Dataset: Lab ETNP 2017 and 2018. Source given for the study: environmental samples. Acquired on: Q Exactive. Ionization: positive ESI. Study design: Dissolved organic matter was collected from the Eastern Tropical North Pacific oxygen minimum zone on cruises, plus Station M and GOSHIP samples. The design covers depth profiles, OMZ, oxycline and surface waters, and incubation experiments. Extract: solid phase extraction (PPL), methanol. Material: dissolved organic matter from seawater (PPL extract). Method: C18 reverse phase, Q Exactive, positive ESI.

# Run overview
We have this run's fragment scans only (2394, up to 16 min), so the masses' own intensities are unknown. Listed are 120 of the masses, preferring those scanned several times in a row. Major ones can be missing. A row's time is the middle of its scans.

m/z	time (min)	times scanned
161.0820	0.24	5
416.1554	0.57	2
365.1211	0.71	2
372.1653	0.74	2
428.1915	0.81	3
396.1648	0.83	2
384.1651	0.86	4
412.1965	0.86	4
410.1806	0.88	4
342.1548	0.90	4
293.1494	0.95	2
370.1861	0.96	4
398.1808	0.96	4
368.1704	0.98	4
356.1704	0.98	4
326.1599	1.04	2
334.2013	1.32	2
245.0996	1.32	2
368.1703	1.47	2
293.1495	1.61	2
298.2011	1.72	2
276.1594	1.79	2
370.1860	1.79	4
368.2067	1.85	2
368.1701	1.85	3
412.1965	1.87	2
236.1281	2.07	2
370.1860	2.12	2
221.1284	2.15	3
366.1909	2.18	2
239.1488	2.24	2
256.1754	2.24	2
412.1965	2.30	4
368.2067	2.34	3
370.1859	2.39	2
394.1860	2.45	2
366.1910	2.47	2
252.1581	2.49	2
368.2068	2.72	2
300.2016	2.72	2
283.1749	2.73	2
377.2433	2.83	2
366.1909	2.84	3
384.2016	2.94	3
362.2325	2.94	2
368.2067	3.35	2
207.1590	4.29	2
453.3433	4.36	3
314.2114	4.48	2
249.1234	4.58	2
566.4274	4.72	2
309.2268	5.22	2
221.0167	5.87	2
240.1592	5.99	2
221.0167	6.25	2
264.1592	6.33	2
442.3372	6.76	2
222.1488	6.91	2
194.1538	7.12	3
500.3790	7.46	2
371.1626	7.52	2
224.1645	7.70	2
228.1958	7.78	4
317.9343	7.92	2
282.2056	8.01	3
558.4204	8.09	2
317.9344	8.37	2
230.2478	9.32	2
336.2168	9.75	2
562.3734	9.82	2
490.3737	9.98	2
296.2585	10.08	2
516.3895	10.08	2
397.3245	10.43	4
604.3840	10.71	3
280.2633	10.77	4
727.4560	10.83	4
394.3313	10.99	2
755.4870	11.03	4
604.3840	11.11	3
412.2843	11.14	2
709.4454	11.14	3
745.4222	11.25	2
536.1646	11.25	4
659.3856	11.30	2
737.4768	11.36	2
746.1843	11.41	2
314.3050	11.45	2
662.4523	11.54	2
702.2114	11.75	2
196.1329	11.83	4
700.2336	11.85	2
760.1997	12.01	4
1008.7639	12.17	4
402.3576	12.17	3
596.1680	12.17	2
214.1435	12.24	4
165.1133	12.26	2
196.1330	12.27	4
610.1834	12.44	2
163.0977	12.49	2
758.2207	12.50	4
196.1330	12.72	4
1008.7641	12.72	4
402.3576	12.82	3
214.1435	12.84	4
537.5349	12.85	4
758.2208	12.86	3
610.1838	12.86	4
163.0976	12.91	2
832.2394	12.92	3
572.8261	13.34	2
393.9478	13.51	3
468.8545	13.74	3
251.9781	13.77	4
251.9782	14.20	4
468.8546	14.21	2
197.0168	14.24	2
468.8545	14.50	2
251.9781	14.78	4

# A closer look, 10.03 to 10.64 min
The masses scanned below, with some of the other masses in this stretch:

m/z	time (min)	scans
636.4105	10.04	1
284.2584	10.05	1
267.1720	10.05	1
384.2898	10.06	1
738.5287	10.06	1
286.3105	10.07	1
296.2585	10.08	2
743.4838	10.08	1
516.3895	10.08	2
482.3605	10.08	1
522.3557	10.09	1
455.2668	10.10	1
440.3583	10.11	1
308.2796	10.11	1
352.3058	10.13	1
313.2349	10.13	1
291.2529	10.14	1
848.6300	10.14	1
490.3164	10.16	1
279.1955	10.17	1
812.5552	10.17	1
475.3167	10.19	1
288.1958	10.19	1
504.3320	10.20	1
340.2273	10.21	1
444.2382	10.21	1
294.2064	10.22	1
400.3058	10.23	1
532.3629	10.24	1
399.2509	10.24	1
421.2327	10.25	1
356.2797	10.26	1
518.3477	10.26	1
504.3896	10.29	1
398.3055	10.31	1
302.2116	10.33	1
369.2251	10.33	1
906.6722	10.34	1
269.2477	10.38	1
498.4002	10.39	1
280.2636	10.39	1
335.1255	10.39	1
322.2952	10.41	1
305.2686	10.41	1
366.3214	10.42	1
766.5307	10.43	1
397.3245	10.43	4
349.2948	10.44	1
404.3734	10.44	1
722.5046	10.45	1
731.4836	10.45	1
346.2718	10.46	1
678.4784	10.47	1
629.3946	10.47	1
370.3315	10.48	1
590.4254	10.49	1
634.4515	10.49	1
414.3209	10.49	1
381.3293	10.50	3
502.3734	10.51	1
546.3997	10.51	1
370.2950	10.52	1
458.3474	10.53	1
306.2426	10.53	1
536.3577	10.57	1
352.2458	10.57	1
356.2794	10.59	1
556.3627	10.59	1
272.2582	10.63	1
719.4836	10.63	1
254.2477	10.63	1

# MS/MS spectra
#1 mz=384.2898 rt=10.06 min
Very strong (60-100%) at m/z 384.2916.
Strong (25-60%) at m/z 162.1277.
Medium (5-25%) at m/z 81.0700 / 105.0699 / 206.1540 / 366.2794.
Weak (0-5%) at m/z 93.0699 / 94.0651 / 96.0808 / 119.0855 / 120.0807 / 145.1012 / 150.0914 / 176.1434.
Composition C25H38NO2+; not identified further. Estimated probability 1.00.
Peaks:
m/z 81.0700 C6H9+
m/z 93.0699 C7H9+
m/z 94.0651 C6H8N+
m/z 96.0808 C6H10N+
m/z 105.0699 C8H9+
m/z 119.0855 C9H11+
m/z 120.0807 C8H10N+
m/z 145.1012 C11H13+
m/z 150.0914 C9H12NO+
m/z 162.1277 C11H16N+
m/z 176.1434 C12H18N+
m/z 206.1540 C13H20NO+
m/z 366.2794 C25H36NO+ (loss of H2O)
m/z 384.2916 precursor

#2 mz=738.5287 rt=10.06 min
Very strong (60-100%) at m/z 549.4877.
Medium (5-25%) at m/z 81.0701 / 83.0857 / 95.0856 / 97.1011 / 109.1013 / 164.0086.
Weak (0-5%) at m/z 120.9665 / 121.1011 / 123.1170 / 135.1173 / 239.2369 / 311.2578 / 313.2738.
Lipid: PG 32:1 (C38H73O10P, [M+NH4]+).
Peaks:
m/z 81.0701 C6H9+
m/z 83.0857 C6H11+
m/z 95.0856 C7H11+
m/z 97.1011 C7H13+
m/z 109.1013 C8H13+
m/z 121.1011 C9H13+
m/z 123.1170 C9H15+
m/z 135.1173 C10H15+
m/z 549.4877 C35H65O4+

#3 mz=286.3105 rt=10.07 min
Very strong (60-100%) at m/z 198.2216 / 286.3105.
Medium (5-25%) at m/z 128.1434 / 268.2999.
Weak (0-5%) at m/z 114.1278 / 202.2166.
C18H40NO+; most likely C18H39NO as [M+H]+. No structure assigned. Estimated probability 0.89.
Peaks:
m/z 128.1434 C8H18N+
m/z 198.2216 C13H28N+ (loss of C5H12O)
m/z 202.2166 C12H28NO+ (loss of C6H12)
m/z 268.2999 C18H38N+ (loss of H2O)
m/z 286.3105 precursor

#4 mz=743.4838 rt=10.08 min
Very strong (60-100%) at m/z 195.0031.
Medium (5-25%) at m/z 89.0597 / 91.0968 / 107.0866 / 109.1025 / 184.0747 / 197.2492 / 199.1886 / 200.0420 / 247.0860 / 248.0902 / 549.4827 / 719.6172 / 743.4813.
Appears at about the same time as scan 2, and together they fit one molecule, C38H73O10P, as [M+NH4]+ there and [M+Na]+ here. The ion is then C38H73NaO10P+.
Peaks:
m/z 195.0031 C3H9NaO6P+
m/z 743.4813 precursor

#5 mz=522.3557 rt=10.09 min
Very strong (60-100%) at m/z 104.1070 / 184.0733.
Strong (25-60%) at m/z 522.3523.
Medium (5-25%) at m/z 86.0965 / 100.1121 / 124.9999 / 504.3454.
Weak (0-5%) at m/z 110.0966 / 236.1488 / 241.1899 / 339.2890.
Lipid: LPC 18:1 (C26H52NO7P, [M+H]+).
Peaks:
m/z 86.0965 C5H12N+
m/z 100.1121 C6H14N+
m/z 104.1070 C5H14NO+
m/z 124.9999 C2H6O4P+
m/z 184.0733 C5H15NO4P+
m/z 504.3454 C26H51NO6P+ (loss of H2O)
m/z 522.3523 precursor

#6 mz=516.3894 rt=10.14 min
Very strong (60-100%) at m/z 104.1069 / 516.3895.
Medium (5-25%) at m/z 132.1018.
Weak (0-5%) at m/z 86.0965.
Tentatively LDGCC 18:1, CCCCCCCCC=CCCCCCCCC(=O)OCC(O)COC(OCC[N+](C)(C)C)C(=O)[O-] or a related isomer (C28H53NO7, [M+H]+). Estimated probability 0.63.
Peaks:
m/z 104.1069 C5H14NO+
m/z 132.1018 C6H14NO2+
m/z 516.3895 precursor

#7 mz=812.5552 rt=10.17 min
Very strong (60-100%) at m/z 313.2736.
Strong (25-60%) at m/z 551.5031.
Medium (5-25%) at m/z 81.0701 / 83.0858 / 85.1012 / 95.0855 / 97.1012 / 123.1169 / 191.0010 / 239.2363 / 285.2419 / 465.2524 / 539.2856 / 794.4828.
The fragments point to sulfoquinovosyldiacylglycerol: SQDG 16:0_16:0, C41H78O12S, [M+NH4]+.
Peaks:
m/z 81.0701 C6H9+
m/z 83.0858 C6H11+
m/z 85.1012 C6H13+
m/z 95.0855 C7H11+
m/z 97.1012 C7H13+
m/z 123.1169 C9H15+
m/z 191.0010 C6H7O5S+
m/z 239.2363 C16H31O+
m/z 285.2419 C17H33O3+
m/z 313.2736 C19H37O3+
m/z 465.2524 C22H41O8S+
m/z 551.5031 C35H67O4+

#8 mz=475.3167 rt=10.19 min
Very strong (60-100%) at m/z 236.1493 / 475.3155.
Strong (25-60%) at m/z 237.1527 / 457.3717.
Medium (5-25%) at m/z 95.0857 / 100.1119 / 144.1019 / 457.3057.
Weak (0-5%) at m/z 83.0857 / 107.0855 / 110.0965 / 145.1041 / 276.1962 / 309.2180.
Ion formula probably C27H43N2O5+. Estimated probability 0.81.
Peaks:
m/z 83.0857 C6H11+
m/z 95.0857 C7H11+
m/z 100.1119 C6H14N+
m/z 107.0855 C8H11+
m/z 110.0965 C7H12N+
m/z 144.1019 C7H14NO2+
m/z 236.1493 C10H22NO5+
m/z 276.1962 C17H26NO2+
m/z 309.2180 C17H29N2O3+
m/z 457.3057 C27H41N2O4+ (loss of H2O)
m/z 475.3155 precursor

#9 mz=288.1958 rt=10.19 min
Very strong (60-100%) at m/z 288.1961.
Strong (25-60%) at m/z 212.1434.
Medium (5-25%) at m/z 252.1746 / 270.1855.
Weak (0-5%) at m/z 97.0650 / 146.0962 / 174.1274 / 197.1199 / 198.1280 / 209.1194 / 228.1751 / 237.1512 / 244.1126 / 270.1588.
Composition C18H26NO2+; not identified further. Estimated probability 1.00.
Peaks:
m/z 174.1274 C12H16N+
m/z 197.1199 C14H15N+•
m/z 212.1434 C15H18N+ (loss of C3H8O2)
m/z 252.1746 C18H22N+ (loss of 2 H2O)
m/z 270.1855 C18H24NO+ (loss of H2O)
m/z 288.1961 precursor

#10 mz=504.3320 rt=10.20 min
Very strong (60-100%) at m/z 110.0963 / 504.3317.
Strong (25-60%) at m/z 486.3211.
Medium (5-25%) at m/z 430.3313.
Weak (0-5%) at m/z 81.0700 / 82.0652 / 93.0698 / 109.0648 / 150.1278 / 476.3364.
Composition C29H46NO6+; not identified further. Estimated probability 0.99.
Peaks:
m/z 93.0698 C7H9+
m/z 110.0963 C7H12N+
m/z 430.3313 C27H44NO3+ (loss of C2H2O3)
m/z 486.3211 C29H44NO5+ (loss of H2O)
m/z 504.3317 precursor

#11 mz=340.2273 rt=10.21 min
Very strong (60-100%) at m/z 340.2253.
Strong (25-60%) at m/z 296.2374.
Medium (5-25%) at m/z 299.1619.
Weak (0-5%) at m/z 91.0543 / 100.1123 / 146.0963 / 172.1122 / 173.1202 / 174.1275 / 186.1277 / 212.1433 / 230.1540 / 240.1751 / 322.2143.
Composition C22H30NO2+; not identified further. Estimated probability 0.95.
Structure candidates for C22H29NO2 [M+H]+, most likely first:
CC(C=CC1=C(C)CCCC1(C)C)=CC=CC(C)=CC1=NOC(=O)C1 0.12
CCc1cccc(C=CC2C3CCCCC3CC3C(=O)OC(C)C32)n1 0.03
C=CCCCCC1=CC2CCCC(C1)N2C(=O)OCc1ccccc1 0.03
none of these 0.82
Peaks:
m/z 174.1275 C12H16N+
m/z 186.1277 C13H16N+
m/z 240.1751 C17H22N+
m/z 296.2374 C21H30N+ (loss of CO2)
m/z 340.2253 precursor

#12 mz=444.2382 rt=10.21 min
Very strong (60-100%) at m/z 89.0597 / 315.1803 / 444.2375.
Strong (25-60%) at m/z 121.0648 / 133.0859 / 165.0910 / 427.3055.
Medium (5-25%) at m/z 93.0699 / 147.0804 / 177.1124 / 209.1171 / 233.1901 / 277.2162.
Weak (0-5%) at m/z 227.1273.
Ion formula probably C25H34NO6+. Estimated probability 0.84.
Peaks:
m/z 93.0699 C7H9+
m/z 121.0648 C8H9O+
m/z 147.0804 C10H11O+
m/z 165.0910 C10H13O2+
m/z 209.1171 C12H17O3+
m/z 227.1273 C12H19O4+
m/z 233.1901 C16H25O+
m/z 277.2162 C18H29O2+
m/z 315.1803 C16H27O6+
m/z 444.2375 precursor

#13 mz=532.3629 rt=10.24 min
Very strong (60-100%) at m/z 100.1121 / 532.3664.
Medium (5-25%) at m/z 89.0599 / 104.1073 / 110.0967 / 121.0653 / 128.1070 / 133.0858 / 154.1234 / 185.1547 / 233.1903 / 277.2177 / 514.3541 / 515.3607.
Ion formula probably C31H50NO6+. Estimated probability 0.58.
Peaks:
m/z 100.1121 C6H14N+
m/z 104.1073 C5H14NO+
m/z 110.0967 C7H12N+
m/z 121.0653 C8H9O+
m/z 128.1070 C7H14NO+
m/z 154.1234 C9H16NO+
m/z 233.1903 C16H25O+
m/z 514.3541 C31H48NO5+ (loss of H2O)
m/z 515.3607 C31H49NO5+•
m/z 532.3664 precursor

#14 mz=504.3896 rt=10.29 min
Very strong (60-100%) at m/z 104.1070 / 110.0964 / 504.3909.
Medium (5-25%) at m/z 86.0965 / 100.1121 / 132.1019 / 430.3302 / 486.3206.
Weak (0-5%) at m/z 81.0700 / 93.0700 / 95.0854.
By mass alone: 132.1019 C6H14NO2+, 110.0964 C7H12N+, 104.1070 C5H14NO+, 100.1121 C6H14N+, 86.0965 C5H12N+. Candidate ion formulas, none certain: C27H54NO7+ 0.76.

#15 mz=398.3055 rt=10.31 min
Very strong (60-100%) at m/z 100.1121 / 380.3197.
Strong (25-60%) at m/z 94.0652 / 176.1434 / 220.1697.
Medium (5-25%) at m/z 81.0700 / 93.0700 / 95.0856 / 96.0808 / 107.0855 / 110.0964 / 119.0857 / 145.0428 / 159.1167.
By mass alone: 159.1167 C12H15+, 119.0857 C9H11+, 110.0964 C7H12N+, 107.0855 C8H11+, 100.1121 C6H14N+, 96.0808 C6H10N+, 95.0856 C7H11+, 94.0652 C6H8N+, 93.0700 C7H9+, 81.0700 C6H9+.

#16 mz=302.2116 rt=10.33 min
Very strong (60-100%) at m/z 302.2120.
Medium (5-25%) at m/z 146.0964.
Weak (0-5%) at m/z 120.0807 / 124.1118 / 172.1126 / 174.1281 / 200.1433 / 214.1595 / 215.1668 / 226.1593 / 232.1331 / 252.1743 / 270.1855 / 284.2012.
C19H28NO2+; most likely C19H27NO2 as [M+H]+. No structure assigned. Estimated probability 0.78.
Peaks:
m/z 120.0807 C8H10N+
m/z 124.1118 C8H14N+
m/z 146.0964 C10H12N+
m/z 172.1126 C12H14N+
m/z 174.1281 C12H16N+
m/z 200.1433 C14H18N+
m/z 214.1595 C15H20N+ (loss of C4H8O2)
m/z 215.1668 C15H21N+•
m/z 226.1593 C16H20N+ (loss of C3H8O2)
m/z 232.1331 C14H18NO2+ (loss of C5H10)
m/z 252.1743 C18H22N+
m/z 270.1855 C18H24NO+ (loss of CH4O)
m/z 284.2012 C19H26NO+ (loss of H2O)
m/z 302.2120 precursor

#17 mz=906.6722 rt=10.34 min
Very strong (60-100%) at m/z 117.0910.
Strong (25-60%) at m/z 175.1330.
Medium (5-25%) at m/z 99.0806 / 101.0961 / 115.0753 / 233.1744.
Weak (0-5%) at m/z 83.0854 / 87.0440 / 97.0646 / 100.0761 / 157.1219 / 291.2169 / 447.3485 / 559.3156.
[M+NH4]+ of C45H92O16, probably CC(O)COC(C)COC(C)COC(C)COC(C)COC(C)COC(C)COC(C)COC(C)COC(C)COC(C)COC(C)COC(C)COC(C)COC(C)CO. Estimated probability 0.77.
Structure candidates for C45H92O16 [M+NH4]+, most likely first:
CC(O)COC(C)COC(C)COC(C)COC(C)COC(C)COC(C)COC(C)COC(C)COC(C)COC(C)COC(C)COC(C)COC(C)COC(C)CO 0.77
none of these 0.23
Peaks:
m/z 87.0440 C4H7O2+
m/z 97.0646 C6H9O+
m/z 99.0806 C6H11O+
m/z 101.0961 C6H13O+
m/z 115.0753 C6H11O2+
m/z 117.0910 C6H13O2+
m/z 175.1330 C9H19O3+
m/z 233.1744 C12H25O4+

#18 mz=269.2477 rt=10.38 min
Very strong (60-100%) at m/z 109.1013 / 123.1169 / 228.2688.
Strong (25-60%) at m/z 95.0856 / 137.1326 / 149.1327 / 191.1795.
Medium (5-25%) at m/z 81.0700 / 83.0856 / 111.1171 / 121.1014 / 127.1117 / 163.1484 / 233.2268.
C17H33O2+; most likely C17H32O2 as [M+H]+. No structure assigned. Estimated probability 0.75.
Peaks:
m/z 81.0700 C6H9+
m/z 83.0856 C6H11+
m/z 95.0856 C7H11+
m/z 109.1013 C8H13+
m/z 111.1171 C8H15+
m/z 121.1014 C9H13+
m/z 123.1169 C9H15+
m/z 127.1117 C8H15O+
m/z 137.1326 C10H17+
m/z 191.1795 C14H23+
m/z 233.2268 C17H29+ (loss of 2 H2O)

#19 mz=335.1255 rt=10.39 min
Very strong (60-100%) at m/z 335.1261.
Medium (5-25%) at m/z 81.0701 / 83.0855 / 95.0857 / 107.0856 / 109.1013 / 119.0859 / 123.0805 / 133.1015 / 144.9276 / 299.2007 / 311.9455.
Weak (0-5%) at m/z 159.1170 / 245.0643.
Composition C19H20NaO4+; not identified further. This ion alone may not settle the call. Estimated probability 0.91.
Peaks:
m/z 81.0701 C6H9+
m/z 83.0855 C6H11+
m/z 95.0857 C7H11+
m/z 107.0856 C8H11+
m/z 109.1013 C8H13+
m/z 119.0859 C9H11+
m/z 123.0805 C8H11O+
m/z 133.1015 C10H13+
m/z 159.1170 C12H15+
m/z 335.1261 precursor

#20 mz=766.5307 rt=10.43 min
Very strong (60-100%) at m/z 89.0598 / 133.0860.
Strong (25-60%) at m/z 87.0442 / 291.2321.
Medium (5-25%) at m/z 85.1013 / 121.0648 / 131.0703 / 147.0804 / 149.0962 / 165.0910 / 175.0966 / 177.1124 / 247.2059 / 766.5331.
Tentatively CCCCCCCCCc1ccc(OCCOCCOCCOCCOCCOCCOCCOCCOCCOCCOCCOCCO)cc1 or a related isomer (C39H72O13, [M+NH4]+). Estimated probability 0.52.
Structure candidates for C39H72O13 [M+NH4]+, most likely first:
CCCCCCCCCc1ccc(OCCOCCOCCOCCOCCOCCOCCOCCOCCOCCOCCOCCO)cc1 0.33
CCCCCCC(C)(C)c1ccc(OCCOCCOCCOCCOCCOCCOCCOCCOCCOCCOCCOCCO)cc1 0.04
none of these 0.63
Peaks:
m/z 85.1013 C6H13+
m/z 87.0442 C4H7O2+
m/z 89.0598 C4H9O2+
m/z 121.0648 C8H9O+
m/z 131.0703 C6H11O3+
m/z 133.0860 C6H13O3+
m/z 147.0804 C10H11O+
m/z 149.0962 C10H13O+
m/z 165.0910 C10H13O2+
m/z 175.0966 C8H15O4+
m/z 177.1124 C8H17O4+
m/z 247.2059 C17H27O+
m/z 291.2321 C19H31O2+
m/z 766.5331 precursor

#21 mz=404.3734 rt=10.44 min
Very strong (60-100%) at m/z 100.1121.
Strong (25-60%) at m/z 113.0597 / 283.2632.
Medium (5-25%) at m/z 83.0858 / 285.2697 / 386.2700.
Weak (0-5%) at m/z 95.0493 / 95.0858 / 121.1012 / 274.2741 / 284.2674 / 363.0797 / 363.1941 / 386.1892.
Ion formula probably C23H50NO4+. Estimated probability 0.58.
Peaks:
m/z 83.0858 C6H11+
m/z 113.0597 C6H9O2+

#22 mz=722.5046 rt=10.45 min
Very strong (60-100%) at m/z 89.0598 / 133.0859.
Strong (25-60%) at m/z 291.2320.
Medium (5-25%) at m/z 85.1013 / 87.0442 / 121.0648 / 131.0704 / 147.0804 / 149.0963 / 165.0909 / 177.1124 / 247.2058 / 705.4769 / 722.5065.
Tentatively CCCCCCCCCc1ccc(OCCOCCOCCOCCOCCOCCOCCOCCOCCOCCOCCO)cc1 or a related isomer (C37H68O12, [M+NH4]+). Estimated probability 0.52.
Structure candidates for C37H68O12 [M+NH4]+, most likely first:
CCCCCCCCCc1ccc(OCCOCCOCCOCCOCCOCCOCCOCCOCCOCCOCCO)cc1 0.37
CCCCCCC(C)(C)c1ccc(OCCOCCOCCOCCOCCOCCOCCOCCOCCOCCOCCO)cc1 0.11
CCC(C)CCC(CC)c1ccc(OCCOCCOCCOCCOCCOCCOCCOCCOCCOCCOCCO)cc1 0.06
none of these 0.46
Peaks:
m/z 85.1013 C6H13+
m/z 87.0442 C4H7O2+
m/z 89.0598 C4H9O2+
m/z 121.0648 C8H9O+
m/z 131.0704 C6H11O3+
m/z 133.0859 C6H13O3+
m/z 147.0804 C10H11O+
m/z 149.0963 C10H13O+
m/z 165.0909 C10H13O2+
m/z 177.1124 C8H17O4+
m/z 247.2058 C17H27O+
m/z 291.2320 C19H31O2+
m/z 705.4769 C37H69O12+ (loss of NH3)
m/z 722.5065 precursor

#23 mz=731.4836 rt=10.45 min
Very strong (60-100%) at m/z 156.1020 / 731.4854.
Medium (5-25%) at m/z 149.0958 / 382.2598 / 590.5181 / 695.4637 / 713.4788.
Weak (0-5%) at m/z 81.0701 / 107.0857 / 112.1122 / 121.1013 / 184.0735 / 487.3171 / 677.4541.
Neutral losses: 2 H2O to 695.4637. By mass alone: 156.1020 C8H14NO2+, 149.0958 C10H13O+, 121.1013 C9H13+, 112.1122 C7H14N+, 81.0701 C6H9+. Candidate ion formulas, none certain: C41H67N2O9+ 0.33.

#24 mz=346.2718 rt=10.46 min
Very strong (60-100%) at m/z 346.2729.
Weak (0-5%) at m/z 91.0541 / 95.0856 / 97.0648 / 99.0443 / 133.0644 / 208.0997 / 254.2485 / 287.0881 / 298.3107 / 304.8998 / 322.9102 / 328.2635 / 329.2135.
Ion formula probably C20H37NNaO2+. This ion alone may not settle the call. Estimated probability 0.81.
Peaks:
m/z 91.0541 C7H7+
m/z 95.0856 C7H11+
m/z 97.0648 C6H9O+
m/z 99.0443 C5H7O2+
m/z 133.0644 C9H9O+
m/z 254.2485 C16H32NO+ (loss of C4H5NaO)
m/z 346.2729 precursor

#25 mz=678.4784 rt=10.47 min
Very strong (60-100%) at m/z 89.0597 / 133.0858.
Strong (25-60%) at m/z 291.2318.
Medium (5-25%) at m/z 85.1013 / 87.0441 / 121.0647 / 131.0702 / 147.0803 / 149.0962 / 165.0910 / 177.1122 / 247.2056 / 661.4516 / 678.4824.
Tentatively CCCCCCCCCc1ccc(OCCOCCOCCOCCOCCOCCOCCOCCOCCOCCO)cc1 or a related isomer (C35H64O11, [M+NH4]+). Estimated probability 0.52. Likely class: Phenol ethers.
Structure candidates for C35H64O11 [M+NH4]+, most likely first:
CCCCCCCCCc1ccc(OCCOCCOCCOCCOCCOCCOCCOCCOCCOCCO)cc1 0.18
CCCCCCC(C)(C)c1ccc(OCCOCCOCCOCCOCCOCCOCCOCCOCCOCCO)cc1 0.14
CC(C)CC(C)CC(C)c1ccc(OCCOCCOCCOCCOCCOCCOCCOCCOCCOCCO)cc1 0.06
none of these 0.62
Peaks:
m/z 85.1013 C6H13+
m/z 87.0441 C4H7O2+
m/z 89.0597 C4H9O2+
m/z 121.0647 C8H9O+
m/z 131.0702 C6H11O3+
m/z 133.0858 C6H13O3+
m/z 147.0803 C10H11O+
m/z 149.0962 C10H13O+
m/z 165.0910 C10H13O2+
m/z 177.1122 C8H17O4+
m/z 247.2056 C17H27O+
m/z 291.2318 C19H31O2+
m/z 661.4516 C35H65O11+ (loss of NH3)
m/z 678.4824 precursor

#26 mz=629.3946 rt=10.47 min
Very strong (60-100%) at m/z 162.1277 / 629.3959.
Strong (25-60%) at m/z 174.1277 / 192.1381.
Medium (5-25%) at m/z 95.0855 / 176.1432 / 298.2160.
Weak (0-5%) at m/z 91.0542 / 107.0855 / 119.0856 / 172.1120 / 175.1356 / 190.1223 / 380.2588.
By mass alone: 174.1277 C12H16N+, 162.1277 C11H16N+, 107.0855 C8H11+, 95.0855 C7H11+. Candidate ion formulas, none certain: C39H53N2O5+ 0.43.

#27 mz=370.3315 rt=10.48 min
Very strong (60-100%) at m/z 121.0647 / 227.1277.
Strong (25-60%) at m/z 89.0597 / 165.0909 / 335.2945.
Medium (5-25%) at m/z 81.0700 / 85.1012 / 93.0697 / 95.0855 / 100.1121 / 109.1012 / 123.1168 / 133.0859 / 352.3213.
Ion formula probably C22H44NO3+. Estimated probability 0.69.
Peaks:
m/z 81.0700 C6H9+
m/z 85.1012 C6H13+
m/z 93.0697 C7H9+
m/z 95.0855 C7H11+
m/z 109.1012 C8H13+
m/z 121.0647 C8H9O+
m/z 123.1168 C9H15+
m/z 165.0909 C10H13O2+
m/z 335.2945 C22H39O2+ (loss of H2O + NH3)
m/z 352.3213 C22H42NO2+ (loss of H2O)

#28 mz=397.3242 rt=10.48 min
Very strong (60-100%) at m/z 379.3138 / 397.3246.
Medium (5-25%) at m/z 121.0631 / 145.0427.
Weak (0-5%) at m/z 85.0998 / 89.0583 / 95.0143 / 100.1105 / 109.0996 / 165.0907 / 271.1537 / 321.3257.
Neutral losses: H2O to 379.3138. Candidate ion formulas, none certain: C23H45N2OS+ 0.25.

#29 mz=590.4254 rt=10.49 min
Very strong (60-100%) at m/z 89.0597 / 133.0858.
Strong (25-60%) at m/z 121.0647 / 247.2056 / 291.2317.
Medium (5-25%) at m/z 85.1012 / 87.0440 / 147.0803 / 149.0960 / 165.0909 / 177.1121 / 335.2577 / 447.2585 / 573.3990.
Tentatively CCCCCCCCCc1ccc(OCCOCCOCCOCCOCCOCCOCCOCCO)cc1 or a related isomer (C31H56O9, [M+NH4]+). Estimated probability 0.52.
Structure candidates for C31H56O9 [M+NH4]+, most likely first:
CCCCCCCCCc1ccc(OCCOCCOCCOCCOCCOCCOCCOCCO)cc1 0.30
CCCCCCC(C)(C)c1ccc(OCCOCCOCCOCCOCCOCCOCCOCCO)cc1 0.20
none of these 0.50
Peaks:
m/z 85.1012 C6H13+
m/z 87.0440 C4H7O2+
m/z 121.0647 C8H9O+
m/z 147.0803 C10H11O+
m/z 149.0960 C10H13O+
m/z 165.0909 C10H13O2+
m/z 247.2056 C17H27O+
m/z 291.2317 C19H31O2+
m/z 447.2585 C22H39O9+
m/z 573.3990 C31H57O9+ (loss of NH3)

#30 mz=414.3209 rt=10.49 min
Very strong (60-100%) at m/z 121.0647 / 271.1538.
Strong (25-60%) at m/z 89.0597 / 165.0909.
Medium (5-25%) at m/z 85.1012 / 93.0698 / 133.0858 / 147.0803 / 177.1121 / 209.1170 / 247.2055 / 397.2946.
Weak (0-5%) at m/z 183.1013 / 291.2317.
C23H44NO5+; most likely C23H40O5 as [M+NH4]+. No structure assigned. Estimated probability 1.00.
Peaks:
m/z 85.1012 C6H13+
m/z 93.0698 C7H9+
m/z 121.0647 C8H9O+
m/z 147.0803 C10H11O+
m/z 165.0909 C10H13O2+
m/z 183.1013 C10H15O3+
m/z 209.1170 C12H17O3+
m/z 271.1538 C14H23O5+
m/z 397.2946 C23H41O5+ (loss of NH3)

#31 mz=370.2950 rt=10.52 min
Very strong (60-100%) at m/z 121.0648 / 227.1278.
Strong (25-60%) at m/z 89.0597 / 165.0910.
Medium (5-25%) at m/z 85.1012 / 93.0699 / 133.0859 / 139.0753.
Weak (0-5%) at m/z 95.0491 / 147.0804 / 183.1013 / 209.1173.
C21H40NO4+; most likely C21H36O4 as [M+NH4]+. No structure assigned. Estimated probability 0.99. Likely class: Phenol ethers.
Structure candidates for C21H36O4 [M+NH4]+, most likely first:
CCCCCCC(C)(C)c1ccc(OCCOCCOCCO)cc1 0.29
none of these 0.71
Peaks:
m/z 85.1012 C6H13+
m/z 93.0699 C7H9+
m/z 121.0648 C8H9O+
m/z 139.0753 C8H11O2+
m/z 165.0910 C10H13O2+
m/z 227.1278 C12H19O4+

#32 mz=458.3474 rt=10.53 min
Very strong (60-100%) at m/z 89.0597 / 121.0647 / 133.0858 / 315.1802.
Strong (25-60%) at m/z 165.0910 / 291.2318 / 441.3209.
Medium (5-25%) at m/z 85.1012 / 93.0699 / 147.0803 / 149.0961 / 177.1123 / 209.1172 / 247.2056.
Composition C25H48NO6+; not identified further. Estimated probability 1.00. Likely class: Benzene and substituted derivatives.
Peaks:
m/z 85.1012 C6H13+
m/z 93.0699 C7H9+
m/z 121.0647 C8H9O+
m/z 147.0803 C10H11O+
m/z 149.0961 C10H13O+
m/z 165.0910 C10H13O2+
m/z 209.1172 C12H17O3+
m/z 247.2056 C17H27O+
m/z 315.1802 C16H27O6+
m/z 441.3209 C25H45O6+ (loss of NH3)

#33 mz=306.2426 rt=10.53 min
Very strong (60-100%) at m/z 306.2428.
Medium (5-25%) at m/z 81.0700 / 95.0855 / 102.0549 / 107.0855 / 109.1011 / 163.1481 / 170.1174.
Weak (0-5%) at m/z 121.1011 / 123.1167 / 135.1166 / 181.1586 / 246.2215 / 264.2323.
Composition C19H32NO2+; not identified further. Estimated probability 0.99.
Peaks:
m/z 81.0700 C6H9+
m/z 95.0855 C7H11+
m/z 102.0549 C4H8NO2+
m/z 107.0855 C8H11+
m/z 109.1011 C8H13+
m/z 121.1011 C9H13+
m/z 123.1167 C9H15+
m/z 135.1166 C10H15+
m/z 163.1481 C12H19+
m/z 170.1174 C9H16NO2+
m/z 181.1586 C12H21O+
m/z 246.2215 C17H28N+ (loss of C2H4O2)
m/z 264.2323 C17H30NO+ (loss of C2H2O)
m/z 306.2428 precursor

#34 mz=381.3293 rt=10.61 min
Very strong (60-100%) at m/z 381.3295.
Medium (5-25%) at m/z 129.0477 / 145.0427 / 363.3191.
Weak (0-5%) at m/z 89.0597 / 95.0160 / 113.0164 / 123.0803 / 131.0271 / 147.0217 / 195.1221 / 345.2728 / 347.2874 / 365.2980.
Neutral losses: H2O to 363.3191. By mass alone: 123.0803 C8H11O+.

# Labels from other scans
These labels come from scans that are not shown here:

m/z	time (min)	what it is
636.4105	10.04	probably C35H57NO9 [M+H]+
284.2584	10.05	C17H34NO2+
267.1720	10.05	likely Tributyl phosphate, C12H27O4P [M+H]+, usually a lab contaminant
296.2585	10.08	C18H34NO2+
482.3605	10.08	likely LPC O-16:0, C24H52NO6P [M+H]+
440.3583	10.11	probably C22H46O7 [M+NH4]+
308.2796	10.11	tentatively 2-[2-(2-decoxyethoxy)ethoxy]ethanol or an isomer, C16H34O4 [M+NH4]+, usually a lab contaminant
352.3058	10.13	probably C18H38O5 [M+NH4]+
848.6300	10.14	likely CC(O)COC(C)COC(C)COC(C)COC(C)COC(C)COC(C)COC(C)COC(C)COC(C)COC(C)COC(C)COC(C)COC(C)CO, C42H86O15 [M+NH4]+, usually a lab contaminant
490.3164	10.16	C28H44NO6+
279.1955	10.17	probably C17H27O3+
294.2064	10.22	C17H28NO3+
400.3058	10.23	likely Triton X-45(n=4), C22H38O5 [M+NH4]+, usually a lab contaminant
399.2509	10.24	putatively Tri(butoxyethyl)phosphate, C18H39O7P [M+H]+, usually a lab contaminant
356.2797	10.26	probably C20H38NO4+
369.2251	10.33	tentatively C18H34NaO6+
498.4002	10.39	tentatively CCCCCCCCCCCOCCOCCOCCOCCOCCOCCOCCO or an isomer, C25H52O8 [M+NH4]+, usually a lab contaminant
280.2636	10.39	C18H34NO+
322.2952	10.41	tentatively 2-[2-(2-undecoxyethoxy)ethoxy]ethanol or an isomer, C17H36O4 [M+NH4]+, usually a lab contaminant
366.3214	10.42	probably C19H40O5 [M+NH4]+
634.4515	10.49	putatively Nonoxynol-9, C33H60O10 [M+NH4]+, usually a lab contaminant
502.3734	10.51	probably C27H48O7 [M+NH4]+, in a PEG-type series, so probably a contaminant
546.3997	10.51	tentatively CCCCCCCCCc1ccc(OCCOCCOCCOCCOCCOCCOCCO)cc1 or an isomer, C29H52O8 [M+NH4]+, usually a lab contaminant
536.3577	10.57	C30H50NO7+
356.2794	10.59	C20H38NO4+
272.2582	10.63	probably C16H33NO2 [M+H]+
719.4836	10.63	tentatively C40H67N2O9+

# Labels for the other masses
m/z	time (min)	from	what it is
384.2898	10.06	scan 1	C25H38NO2+
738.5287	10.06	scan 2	PG 32:1 or its isomer BMP, C38H73O10P [M+NH4]+
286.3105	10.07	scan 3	probably C18H39NO [M+H]+
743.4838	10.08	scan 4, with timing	probably [M+Na]+ of the molecule that gives 738.5287 (PG 32:1 or its isomer BMP)
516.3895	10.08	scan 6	tentatively LDGCC 18:1 or an isomer, C28H53NO7 [M+H]+
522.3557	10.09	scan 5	LPC 18:1, C26H52NO7P [M+H]+
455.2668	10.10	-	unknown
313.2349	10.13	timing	probably [M+Na]+ of the molecule that gives 308.2796 (tentatively 2-[2-(2-decoxyethoxy)ethoxy]ethanol or an isomer), usually a lab contaminant
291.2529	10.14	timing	probably [M+H]+ of the molecule that gives 308.2796 (tentatively 2-[2-(2-decoxyethoxy)ethoxy]ethanol or an isomer), usually a lab contaminant
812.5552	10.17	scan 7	SQDG 16:0_16:0, C41H78O12S [M+NH4]+
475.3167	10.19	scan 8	tentatively C27H43N2O5+
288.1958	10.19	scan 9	C18H26NO2+
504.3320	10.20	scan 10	C29H46NO6+
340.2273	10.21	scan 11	C22H30NO2+
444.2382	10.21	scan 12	tentatively C25H34NO6+
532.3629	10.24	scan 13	tentatively C31H50NO6+
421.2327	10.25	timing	probably [M+Na]+ of the molecule that gives 399.2509 (putatively Tri(butoxyethyl)phosphate), usually a lab contaminant
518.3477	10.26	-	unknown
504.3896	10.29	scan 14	unknown
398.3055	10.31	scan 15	unknown
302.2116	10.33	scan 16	probably C19H27NO2 [M+H]+
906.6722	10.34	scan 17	likely CC(O)COC(C)COC(C)COC(C)COC(C)COC(C)COC(C)COC(C)COC(C)COC(C)COC(C)COC(C)COC(C)COC(C)COC(C)CO, C45H92O16 [M+NH4]+, usually a lab contaminant
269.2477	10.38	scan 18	probably C17H32O2 [M+H]+
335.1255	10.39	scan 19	probably C19H20NaO4+
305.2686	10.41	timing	probably [M+H]+ of the molecule that gives 322.2952 (tentatively 2-[2-(2-undecoxyethoxy)ethoxy]ethanol or an isomer), usually a lab contaminant
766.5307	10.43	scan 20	tentatively CCCCCCCCCc1ccc(OCCOCCOCCOCCOCCOCCOCCOCCOCCOCCOCCOCCO)cc1 or an isomer, C39H72O13 [M+NH4]+, usually a lab contaminant
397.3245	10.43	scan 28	unknown
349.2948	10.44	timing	probably [M+H]+ of the molecule that gives 366.3214 (C19H40O5)
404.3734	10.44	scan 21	tentatively C23H50NO4+
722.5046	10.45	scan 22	tentatively CCCCCCCCCc1ccc(OCCOCCOCCOCCOCCOCCOCCOCCOCCOCCOCCO)cc1 or an isomer, C37H68O12 [M+NH4]+, usually a lab contaminant
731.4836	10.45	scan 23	unknown
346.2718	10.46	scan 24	tentatively C20H37NNaO2+
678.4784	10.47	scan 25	tentatively CCCCCCCCCc1ccc(OCCOCCOCCOCCOCCOCCOCCOCCOCCOCCO)cc1 or an isomer, C35H64O11 [M+NH4]+, usually a lab contaminant
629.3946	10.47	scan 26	unknown
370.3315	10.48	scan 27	tentatively C22H44NO3+
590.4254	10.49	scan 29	tentatively CCCCCCCCCc1ccc(OCCOCCOCCOCCOCCOCCOCCOCCO)cc1 or an isomer, C31H56O9 [M+NH4]+, usually a lab contaminant
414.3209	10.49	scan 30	probably C23H40O5 [M+NH4]+, in a PEG-type series, so probably a contaminant
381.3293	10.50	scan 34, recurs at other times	unknown (perhaps background, or a peak's tail)
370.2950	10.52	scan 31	probably C21H36O4 [M+NH4]+, in a PEG-type series, so probably a contaminant
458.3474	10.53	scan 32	C25H48NO6+, in a PEG-type series, so probably a contaminant
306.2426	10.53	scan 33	C19H32NO2+
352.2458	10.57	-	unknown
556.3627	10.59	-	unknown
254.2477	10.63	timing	probably [M+H-H2O]+ of the molecule that gives 272.2582 (C16H33NO2)

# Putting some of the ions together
- At 10.06 min, 2 masses probably come from one molecule, PG 32:1 or its isomer BMP (C38H73O10P): 738.5287 [M+NH4]+ and 743.4838 [M+Na]+.
- At 10.11 min, 3 masses probably come from one molecule, tentatively 2-[2-(2-decoxyethoxy)ethoxy]ethanol or an isomer (C16H34O4), usually a lab contaminant: 308.2796 [M+NH4]+, 291.2529 [M+H]+ and 313.2349 [M+Na]+.
- At 10.24 min, 2 masses probably come from one molecule, putatively Tri(butoxyethyl)phosphate (C18H39O7P), usually a lab contaminant: 399.2509 [M+H]+ and 421.2327 [M+Na]+.
- At 10.41 min, 2 masses probably come from one molecule, tentatively 2-[2-(2-undecoxyethoxy)ethoxy]ethanol or an isomer (C17H36O4), usually a lab contaminant: 322.2952 [M+NH4]+ and 305.2686 [M+H]+.
- At 10.42 min, 2 masses probably come from one molecule, C19H40O5: 366.3214 [M+NH4]+ and 349.2948 [M+H]+.
- At 10.63 min, 2 masses probably come from one molecule, C16H33NO2: 272.2582 [M+H]+ and 254.2477 [M+H-H2O]+.